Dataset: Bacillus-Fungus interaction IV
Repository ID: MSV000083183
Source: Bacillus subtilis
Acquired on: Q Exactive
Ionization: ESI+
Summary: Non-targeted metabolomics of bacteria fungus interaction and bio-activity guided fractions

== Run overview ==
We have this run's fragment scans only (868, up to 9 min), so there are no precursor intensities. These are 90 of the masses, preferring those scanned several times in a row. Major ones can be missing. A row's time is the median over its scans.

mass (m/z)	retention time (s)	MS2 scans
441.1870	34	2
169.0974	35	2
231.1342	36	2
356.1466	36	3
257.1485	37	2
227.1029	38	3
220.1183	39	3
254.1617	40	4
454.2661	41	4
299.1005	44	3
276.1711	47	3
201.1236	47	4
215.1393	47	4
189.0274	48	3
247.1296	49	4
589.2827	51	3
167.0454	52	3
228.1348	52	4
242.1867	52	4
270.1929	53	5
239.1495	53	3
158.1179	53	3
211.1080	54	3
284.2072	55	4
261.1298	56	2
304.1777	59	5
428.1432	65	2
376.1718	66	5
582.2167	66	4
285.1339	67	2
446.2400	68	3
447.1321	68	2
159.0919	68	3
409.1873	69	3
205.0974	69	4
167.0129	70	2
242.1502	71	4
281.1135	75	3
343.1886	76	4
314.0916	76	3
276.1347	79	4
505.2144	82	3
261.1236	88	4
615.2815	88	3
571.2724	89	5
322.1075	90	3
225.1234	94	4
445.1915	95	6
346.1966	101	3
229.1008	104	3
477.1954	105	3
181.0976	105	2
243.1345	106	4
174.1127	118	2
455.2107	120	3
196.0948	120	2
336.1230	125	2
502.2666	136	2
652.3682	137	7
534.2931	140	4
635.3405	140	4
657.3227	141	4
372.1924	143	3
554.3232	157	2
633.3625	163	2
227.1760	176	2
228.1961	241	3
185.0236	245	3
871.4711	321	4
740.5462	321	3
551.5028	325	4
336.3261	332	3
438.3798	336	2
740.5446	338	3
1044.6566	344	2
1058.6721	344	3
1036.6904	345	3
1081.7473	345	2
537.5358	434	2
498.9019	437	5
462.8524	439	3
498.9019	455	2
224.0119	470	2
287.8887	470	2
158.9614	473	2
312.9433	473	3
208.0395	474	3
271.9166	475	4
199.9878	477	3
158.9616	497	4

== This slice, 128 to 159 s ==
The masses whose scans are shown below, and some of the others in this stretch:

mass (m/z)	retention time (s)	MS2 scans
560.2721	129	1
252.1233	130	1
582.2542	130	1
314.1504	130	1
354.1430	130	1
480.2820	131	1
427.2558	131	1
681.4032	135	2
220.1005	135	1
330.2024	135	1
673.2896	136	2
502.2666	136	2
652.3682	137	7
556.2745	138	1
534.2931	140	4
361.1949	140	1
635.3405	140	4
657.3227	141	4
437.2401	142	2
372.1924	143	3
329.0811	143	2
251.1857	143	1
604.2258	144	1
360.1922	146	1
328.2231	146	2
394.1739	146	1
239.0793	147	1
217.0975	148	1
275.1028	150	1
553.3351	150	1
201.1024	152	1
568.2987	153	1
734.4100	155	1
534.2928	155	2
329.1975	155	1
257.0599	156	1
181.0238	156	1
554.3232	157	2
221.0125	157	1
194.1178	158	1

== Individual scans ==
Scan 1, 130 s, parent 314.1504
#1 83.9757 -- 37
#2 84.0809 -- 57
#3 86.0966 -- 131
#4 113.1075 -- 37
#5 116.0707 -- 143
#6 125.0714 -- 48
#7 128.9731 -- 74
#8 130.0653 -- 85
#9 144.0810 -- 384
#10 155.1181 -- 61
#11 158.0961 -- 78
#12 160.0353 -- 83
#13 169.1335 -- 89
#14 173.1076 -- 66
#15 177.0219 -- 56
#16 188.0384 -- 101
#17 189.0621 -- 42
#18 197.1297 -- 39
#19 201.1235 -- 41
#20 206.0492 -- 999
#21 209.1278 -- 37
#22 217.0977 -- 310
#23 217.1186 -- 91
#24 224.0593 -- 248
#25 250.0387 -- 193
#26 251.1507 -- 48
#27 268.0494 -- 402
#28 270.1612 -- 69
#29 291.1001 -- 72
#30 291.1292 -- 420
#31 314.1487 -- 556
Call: Assigned ions: 217.0977 C12H13N2O2+, 144.0810 C10H10N+, 116.0707 C5H10NO2+, 86.0966 C5H12N+. Ion formula probably C17H20N3O3+. Much of the strong signal is not assigned to this ion.

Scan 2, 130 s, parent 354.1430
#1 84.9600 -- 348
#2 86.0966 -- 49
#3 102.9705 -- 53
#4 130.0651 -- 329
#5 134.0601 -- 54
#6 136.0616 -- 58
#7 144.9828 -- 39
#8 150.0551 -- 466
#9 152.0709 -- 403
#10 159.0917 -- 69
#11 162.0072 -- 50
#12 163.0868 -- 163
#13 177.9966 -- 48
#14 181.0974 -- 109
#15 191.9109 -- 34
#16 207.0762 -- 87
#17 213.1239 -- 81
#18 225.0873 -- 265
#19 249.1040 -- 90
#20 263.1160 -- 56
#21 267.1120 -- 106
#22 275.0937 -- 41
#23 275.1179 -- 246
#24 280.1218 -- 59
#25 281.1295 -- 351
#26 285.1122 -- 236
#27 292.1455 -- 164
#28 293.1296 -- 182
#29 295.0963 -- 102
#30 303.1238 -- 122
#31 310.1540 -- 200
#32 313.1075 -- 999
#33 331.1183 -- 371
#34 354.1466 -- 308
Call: Losses from the precursor: CO2 to 310.1540. Ion formula probably C19H20N3O4+. This scan alone may not settle the call.
Possible structures for C19H19N3O4 [M+H]+ (probability):
- Cc1ncc(CO)c(C2NC(C(=O)O)Cc3c2[nH]c2ccccc32)c1O 0.29
- Cc1ncc(CO)c(C=NC(Cc2c[nH]c3ccccc23)C(=O)O)c1O 0.06
- something else 0.65

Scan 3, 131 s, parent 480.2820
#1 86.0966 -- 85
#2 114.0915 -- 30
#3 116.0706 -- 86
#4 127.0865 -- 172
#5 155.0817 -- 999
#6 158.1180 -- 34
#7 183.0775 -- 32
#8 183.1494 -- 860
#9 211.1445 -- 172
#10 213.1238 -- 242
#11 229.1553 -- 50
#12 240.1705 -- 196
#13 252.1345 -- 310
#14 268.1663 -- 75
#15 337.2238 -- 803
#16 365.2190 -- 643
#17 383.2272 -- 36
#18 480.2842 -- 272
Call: Tentatively CCC(C)C(NC(=O)C1CCCN1C(=O)CNC(=O)C1CCCN1)C(=O)N1CCCC1C(=O)O or a related isomer (C23H37N5O6, [M+H]+). Class: Polypeptides.

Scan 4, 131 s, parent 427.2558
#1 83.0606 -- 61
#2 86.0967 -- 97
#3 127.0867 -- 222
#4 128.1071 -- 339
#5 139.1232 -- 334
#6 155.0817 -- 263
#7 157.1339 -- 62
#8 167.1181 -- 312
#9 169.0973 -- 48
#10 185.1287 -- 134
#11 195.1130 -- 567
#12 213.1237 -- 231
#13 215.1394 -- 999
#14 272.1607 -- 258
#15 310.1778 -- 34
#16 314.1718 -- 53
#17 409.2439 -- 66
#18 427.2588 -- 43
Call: Fragments: 215.1394 C10H19N2O3+, 195.1130 C10H15N2O2+. Likely formula C20H34N4O6 ([M+H]+, ion C20H35N4O6+).

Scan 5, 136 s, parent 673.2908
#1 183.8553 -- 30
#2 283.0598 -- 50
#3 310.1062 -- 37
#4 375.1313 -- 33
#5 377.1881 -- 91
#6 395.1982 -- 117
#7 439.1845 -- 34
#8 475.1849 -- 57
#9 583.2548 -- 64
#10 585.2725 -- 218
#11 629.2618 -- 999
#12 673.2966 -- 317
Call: Ion formula probably C28H49O18+. Another ion of the same compound would help confirm this.

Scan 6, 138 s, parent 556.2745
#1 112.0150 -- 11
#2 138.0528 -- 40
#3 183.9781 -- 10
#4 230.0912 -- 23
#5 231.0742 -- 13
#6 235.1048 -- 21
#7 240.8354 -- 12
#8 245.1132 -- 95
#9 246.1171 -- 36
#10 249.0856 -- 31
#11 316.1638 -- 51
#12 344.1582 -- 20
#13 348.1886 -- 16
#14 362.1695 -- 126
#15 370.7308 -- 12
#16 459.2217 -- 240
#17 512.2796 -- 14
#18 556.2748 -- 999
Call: Assigned product ions: 459.2217 C21H32N4NaO6+, 362.1695 C16H25N3NaO5+, 245.1132 C10H17N2O5+. Ion formula probably C26H39N5NaO7+.

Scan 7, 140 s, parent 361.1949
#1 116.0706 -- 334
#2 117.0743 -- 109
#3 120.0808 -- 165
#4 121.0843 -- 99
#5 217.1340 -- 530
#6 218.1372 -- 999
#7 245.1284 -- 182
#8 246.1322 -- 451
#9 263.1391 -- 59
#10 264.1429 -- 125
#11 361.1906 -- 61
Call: Ion formula probably C19H26N3O4+. The selected precursor is its M+1 isotope peak.

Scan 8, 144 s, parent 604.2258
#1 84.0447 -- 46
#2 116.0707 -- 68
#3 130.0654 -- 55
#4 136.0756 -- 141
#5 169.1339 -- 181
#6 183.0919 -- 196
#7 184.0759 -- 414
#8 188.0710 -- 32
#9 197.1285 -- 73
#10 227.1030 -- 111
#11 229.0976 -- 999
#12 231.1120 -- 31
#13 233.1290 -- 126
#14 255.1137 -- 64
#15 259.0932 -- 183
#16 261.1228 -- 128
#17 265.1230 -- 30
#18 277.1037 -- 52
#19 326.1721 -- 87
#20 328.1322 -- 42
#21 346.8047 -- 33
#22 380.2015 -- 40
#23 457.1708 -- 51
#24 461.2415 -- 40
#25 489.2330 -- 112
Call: Low-mass fragments fit 169.1339 C9H17N2O+, 130.0654 C9H8N+, 116.0707 C5H10NO2+.

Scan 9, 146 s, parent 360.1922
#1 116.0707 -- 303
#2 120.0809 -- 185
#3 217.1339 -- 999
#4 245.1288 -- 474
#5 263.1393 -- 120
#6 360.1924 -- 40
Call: Assigned ions: 245.1288 C14H17N2O2+, 217.1339 C13H17N2O+, 116.0707 C5H10NO2+. [M+H]+ of C19H25N3O4; probably Pro-Phe-Pro, O=C(NC(Cc1ccccc1)C(=O)N1CCCC1C(=O)O)C1CCCN1 or a near isomer. Class: Polypeptides.

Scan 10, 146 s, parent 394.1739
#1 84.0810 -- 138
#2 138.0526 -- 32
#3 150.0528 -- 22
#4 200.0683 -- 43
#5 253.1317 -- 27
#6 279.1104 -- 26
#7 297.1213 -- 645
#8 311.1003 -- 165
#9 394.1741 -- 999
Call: Likely formula C20H25N3O4 ([M+Na]+, ion C20H25N3NaO4+).

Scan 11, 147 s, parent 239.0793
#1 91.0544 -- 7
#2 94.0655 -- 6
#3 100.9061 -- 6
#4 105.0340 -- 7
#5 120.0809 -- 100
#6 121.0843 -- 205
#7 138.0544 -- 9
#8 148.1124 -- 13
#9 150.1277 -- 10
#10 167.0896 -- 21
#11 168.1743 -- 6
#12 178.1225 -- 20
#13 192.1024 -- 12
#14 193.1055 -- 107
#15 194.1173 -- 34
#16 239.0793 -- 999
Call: Composition C12H12N2NaO2+; not identified further. Another ion of the same compound would help confirm this.

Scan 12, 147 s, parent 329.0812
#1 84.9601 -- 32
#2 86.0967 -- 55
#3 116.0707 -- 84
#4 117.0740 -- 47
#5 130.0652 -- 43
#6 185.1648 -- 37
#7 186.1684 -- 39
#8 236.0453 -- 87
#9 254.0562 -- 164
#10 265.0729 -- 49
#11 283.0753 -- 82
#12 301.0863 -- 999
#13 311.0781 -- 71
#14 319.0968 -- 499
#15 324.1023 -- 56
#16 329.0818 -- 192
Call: Losses from the precursor: CO to 301.0863. Low-mass fragments fit 116.0707 C5H10NO2+, 86.0967 C5H12N+.

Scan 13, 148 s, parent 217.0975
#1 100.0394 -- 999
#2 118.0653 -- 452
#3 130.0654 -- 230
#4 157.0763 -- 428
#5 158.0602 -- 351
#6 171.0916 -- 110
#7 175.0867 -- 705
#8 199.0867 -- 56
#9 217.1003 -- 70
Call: Losses from the precursor: C2H2O to 175.0867, CH2O2 to 171.0916, C2H4O2 to 157.0763. [M+H]+ of C12H12N2O2, probably N-Acetyl-beta-oxotryptamine, CC(=O)NCC(=O)c1c[nH]c2ccccc12. Class: Indoles and derivatives.
Possible structures for C12H12N2O2 [M+H]+ (probability):
- N-Acetyl-beta-oxotryptamine, CC(=O)NCC(=O)c1c[nH]c2ccccc12 0.71
- N-[(1S)-1-(1H-indol-3-yl)-2-oxoethyl]acetamide, CC(=O)NC(C=O)c1c[nH]c2ccccc12 0.04
- something else 0.25

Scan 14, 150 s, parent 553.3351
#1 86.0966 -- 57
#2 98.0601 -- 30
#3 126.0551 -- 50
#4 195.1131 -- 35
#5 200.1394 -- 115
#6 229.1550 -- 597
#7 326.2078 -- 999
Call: Fragments: 326.2078 C16H28N3O4+, 229.1550 C11H21N2O3+, 200.1394 C9H18N3O2+, 86.0966 C5H12N+. Tentatively CCC(C)C(NC(=O)C(N)CC(N)=O)C(=O)N1CCCC1C(=O)N1CCCC1C(=O)NC(CC(C)C)C(=O)O or a related isomer (C26H44N6O7, [M+H]+). Class: Polypeptides.

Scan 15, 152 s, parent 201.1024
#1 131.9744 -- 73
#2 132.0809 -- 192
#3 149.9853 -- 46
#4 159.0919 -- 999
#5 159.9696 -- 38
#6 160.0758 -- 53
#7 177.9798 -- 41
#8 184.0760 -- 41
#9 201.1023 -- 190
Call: Losses from the precursor: C2H2O to 159.0919. Ion formula probably C12H13N2O+. This scan alone may not settle the call.

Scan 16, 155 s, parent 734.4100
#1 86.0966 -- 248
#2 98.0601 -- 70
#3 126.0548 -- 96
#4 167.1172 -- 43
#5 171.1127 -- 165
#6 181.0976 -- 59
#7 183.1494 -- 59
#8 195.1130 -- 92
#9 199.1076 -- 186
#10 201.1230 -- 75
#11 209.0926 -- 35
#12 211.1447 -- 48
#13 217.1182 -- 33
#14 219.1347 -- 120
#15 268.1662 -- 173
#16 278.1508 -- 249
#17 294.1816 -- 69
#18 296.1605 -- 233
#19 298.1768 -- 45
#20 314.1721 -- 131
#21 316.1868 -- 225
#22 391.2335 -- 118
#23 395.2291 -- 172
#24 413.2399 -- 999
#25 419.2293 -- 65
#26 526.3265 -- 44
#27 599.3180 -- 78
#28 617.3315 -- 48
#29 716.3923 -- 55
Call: Ion formula probably C35H56N7O10+.

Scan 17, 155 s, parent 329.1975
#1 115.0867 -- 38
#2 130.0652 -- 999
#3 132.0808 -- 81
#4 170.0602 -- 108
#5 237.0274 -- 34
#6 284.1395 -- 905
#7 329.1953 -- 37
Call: Losses from the precursor: C2H7N to 284.1395. Low-mass fragments fit 132.0808 C9H10N+, 130.0652 C9H8N+. Formula candidates: C18H25N4O2+, score 0.84. The first would be C18H24N4O2 as [M+H]+.

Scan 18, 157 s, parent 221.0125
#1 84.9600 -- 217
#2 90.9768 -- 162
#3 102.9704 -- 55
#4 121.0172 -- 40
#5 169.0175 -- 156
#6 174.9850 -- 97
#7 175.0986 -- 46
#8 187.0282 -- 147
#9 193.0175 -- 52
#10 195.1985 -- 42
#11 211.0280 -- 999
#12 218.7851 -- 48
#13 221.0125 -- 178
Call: Reads as calcium adduct ion (CaC9H9O4+).

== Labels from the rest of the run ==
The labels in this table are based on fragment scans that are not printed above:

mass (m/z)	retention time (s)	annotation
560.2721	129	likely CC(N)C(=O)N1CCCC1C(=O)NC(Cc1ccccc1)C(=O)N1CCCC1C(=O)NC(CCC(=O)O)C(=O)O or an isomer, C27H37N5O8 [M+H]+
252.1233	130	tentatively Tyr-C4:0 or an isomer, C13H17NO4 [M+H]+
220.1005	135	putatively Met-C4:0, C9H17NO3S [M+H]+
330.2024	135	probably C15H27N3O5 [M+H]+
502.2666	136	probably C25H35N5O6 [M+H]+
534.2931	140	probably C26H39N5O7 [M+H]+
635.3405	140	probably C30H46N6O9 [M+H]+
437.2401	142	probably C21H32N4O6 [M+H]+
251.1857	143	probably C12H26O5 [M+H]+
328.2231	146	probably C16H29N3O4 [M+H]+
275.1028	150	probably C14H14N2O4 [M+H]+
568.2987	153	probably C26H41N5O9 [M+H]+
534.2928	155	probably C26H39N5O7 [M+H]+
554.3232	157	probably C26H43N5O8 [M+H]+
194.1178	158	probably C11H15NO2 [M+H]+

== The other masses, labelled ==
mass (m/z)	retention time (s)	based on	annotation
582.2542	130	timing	probably [M+Na]+ of the molecule that gives 560.2721 (C27H37N5O8)
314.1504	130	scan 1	tentatively C17H20N3O3+ (the spectrum may be mixed)
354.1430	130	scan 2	tentatively C19H20N3O4+
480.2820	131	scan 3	tentatively CCC(C)C(NC(=O)C1CCCN1C(=O)CNC(=O)C1CCCN1)C(=O)N1CCCC1C(=O)O or an isomer, C23H37N5O6 [M+H]+
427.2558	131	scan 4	probably C20H34N4O6 [M+H]+
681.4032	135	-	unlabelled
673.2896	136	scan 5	tentatively C28H49O18+
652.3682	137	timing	probably [M+NH4]+ of the molecule that gives 635.3405 (C30H46N6O9)
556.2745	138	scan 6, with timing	probably [M+Na]+ of the molecule that gives 534.2931 (C26H39N5O7)
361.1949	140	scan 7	perhaps an isotope peak of C19H26N3O4+
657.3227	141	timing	probably [M+Na]+ of the molecule that gives 635.3405 (C30H46N6O9)
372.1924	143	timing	probably [M+H]+ of the molecule that gives 394.1739 (C20H25N3O4)
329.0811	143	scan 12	unlabelled
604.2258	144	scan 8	unlabelled
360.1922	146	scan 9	likely Pro-Phe-Pro or an isomer, C19H25N3O4 [M+H]+
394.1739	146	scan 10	probably C20H25N3O4 [M+Na]+
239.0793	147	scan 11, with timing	probably [M+Na]+ of the molecule that gives 217.0975 (likely N-Acetyl-beta-oxotryptamine)
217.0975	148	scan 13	likely N-Acetyl-beta-oxotryptamine, C12H12N2O2 [M+H]+
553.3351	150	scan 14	tentatively CCC(C)C(NC(=O)C(N)CC(N)=O)C(=O)N1CCCC1C(=O)N1CCCC1C(=O)NC(CC(C)C)C(=O)O or an isomer, C26H44N6O7 [M+H]+
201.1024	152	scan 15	tentatively C12H13N2O+
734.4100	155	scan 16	tentatively C35H56N7O10+
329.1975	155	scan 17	unlabelled
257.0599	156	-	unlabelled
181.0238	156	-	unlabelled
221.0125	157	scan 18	probably a calcium adduct ion

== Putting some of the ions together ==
- At 129 s, 2 masses probably come from one molecule, likely CC(N)C(=O)N1CCCC1C(=O)NC(Cc1ccccc1)C(=O)N1CCCC1C(=O)NC(CCC(=O)O)C(=O)O or an isomer (C27H37N5O8): 560.2721 [M+H]+ and 582.2542 [M+Na]+.
- At 140 s, 2 masses probably come from one molecule, C26H39N5O7: 534.2931 [M+H]+ and 556.2745 [M+Na]+.
- At 140 s, 3 masses probably come from one molecule, C30H46N6O9: 635.3405 [M+H]+, 657.3227 [M+Na]+ and 652.3682 [M+NH4]+.
- At 146 s, 2 masses probably come from one molecule, C20H25N3O4: 394.1739 [M+Na]+ and 372.1924 [M+H]+.
- At 148 s, 2 masses probably come from one molecule, likely N-Acetyl-beta-oxotryptamine (C12H12N2O2): 217.0975 [M+H]+ and 239.0793 [M+Na]+.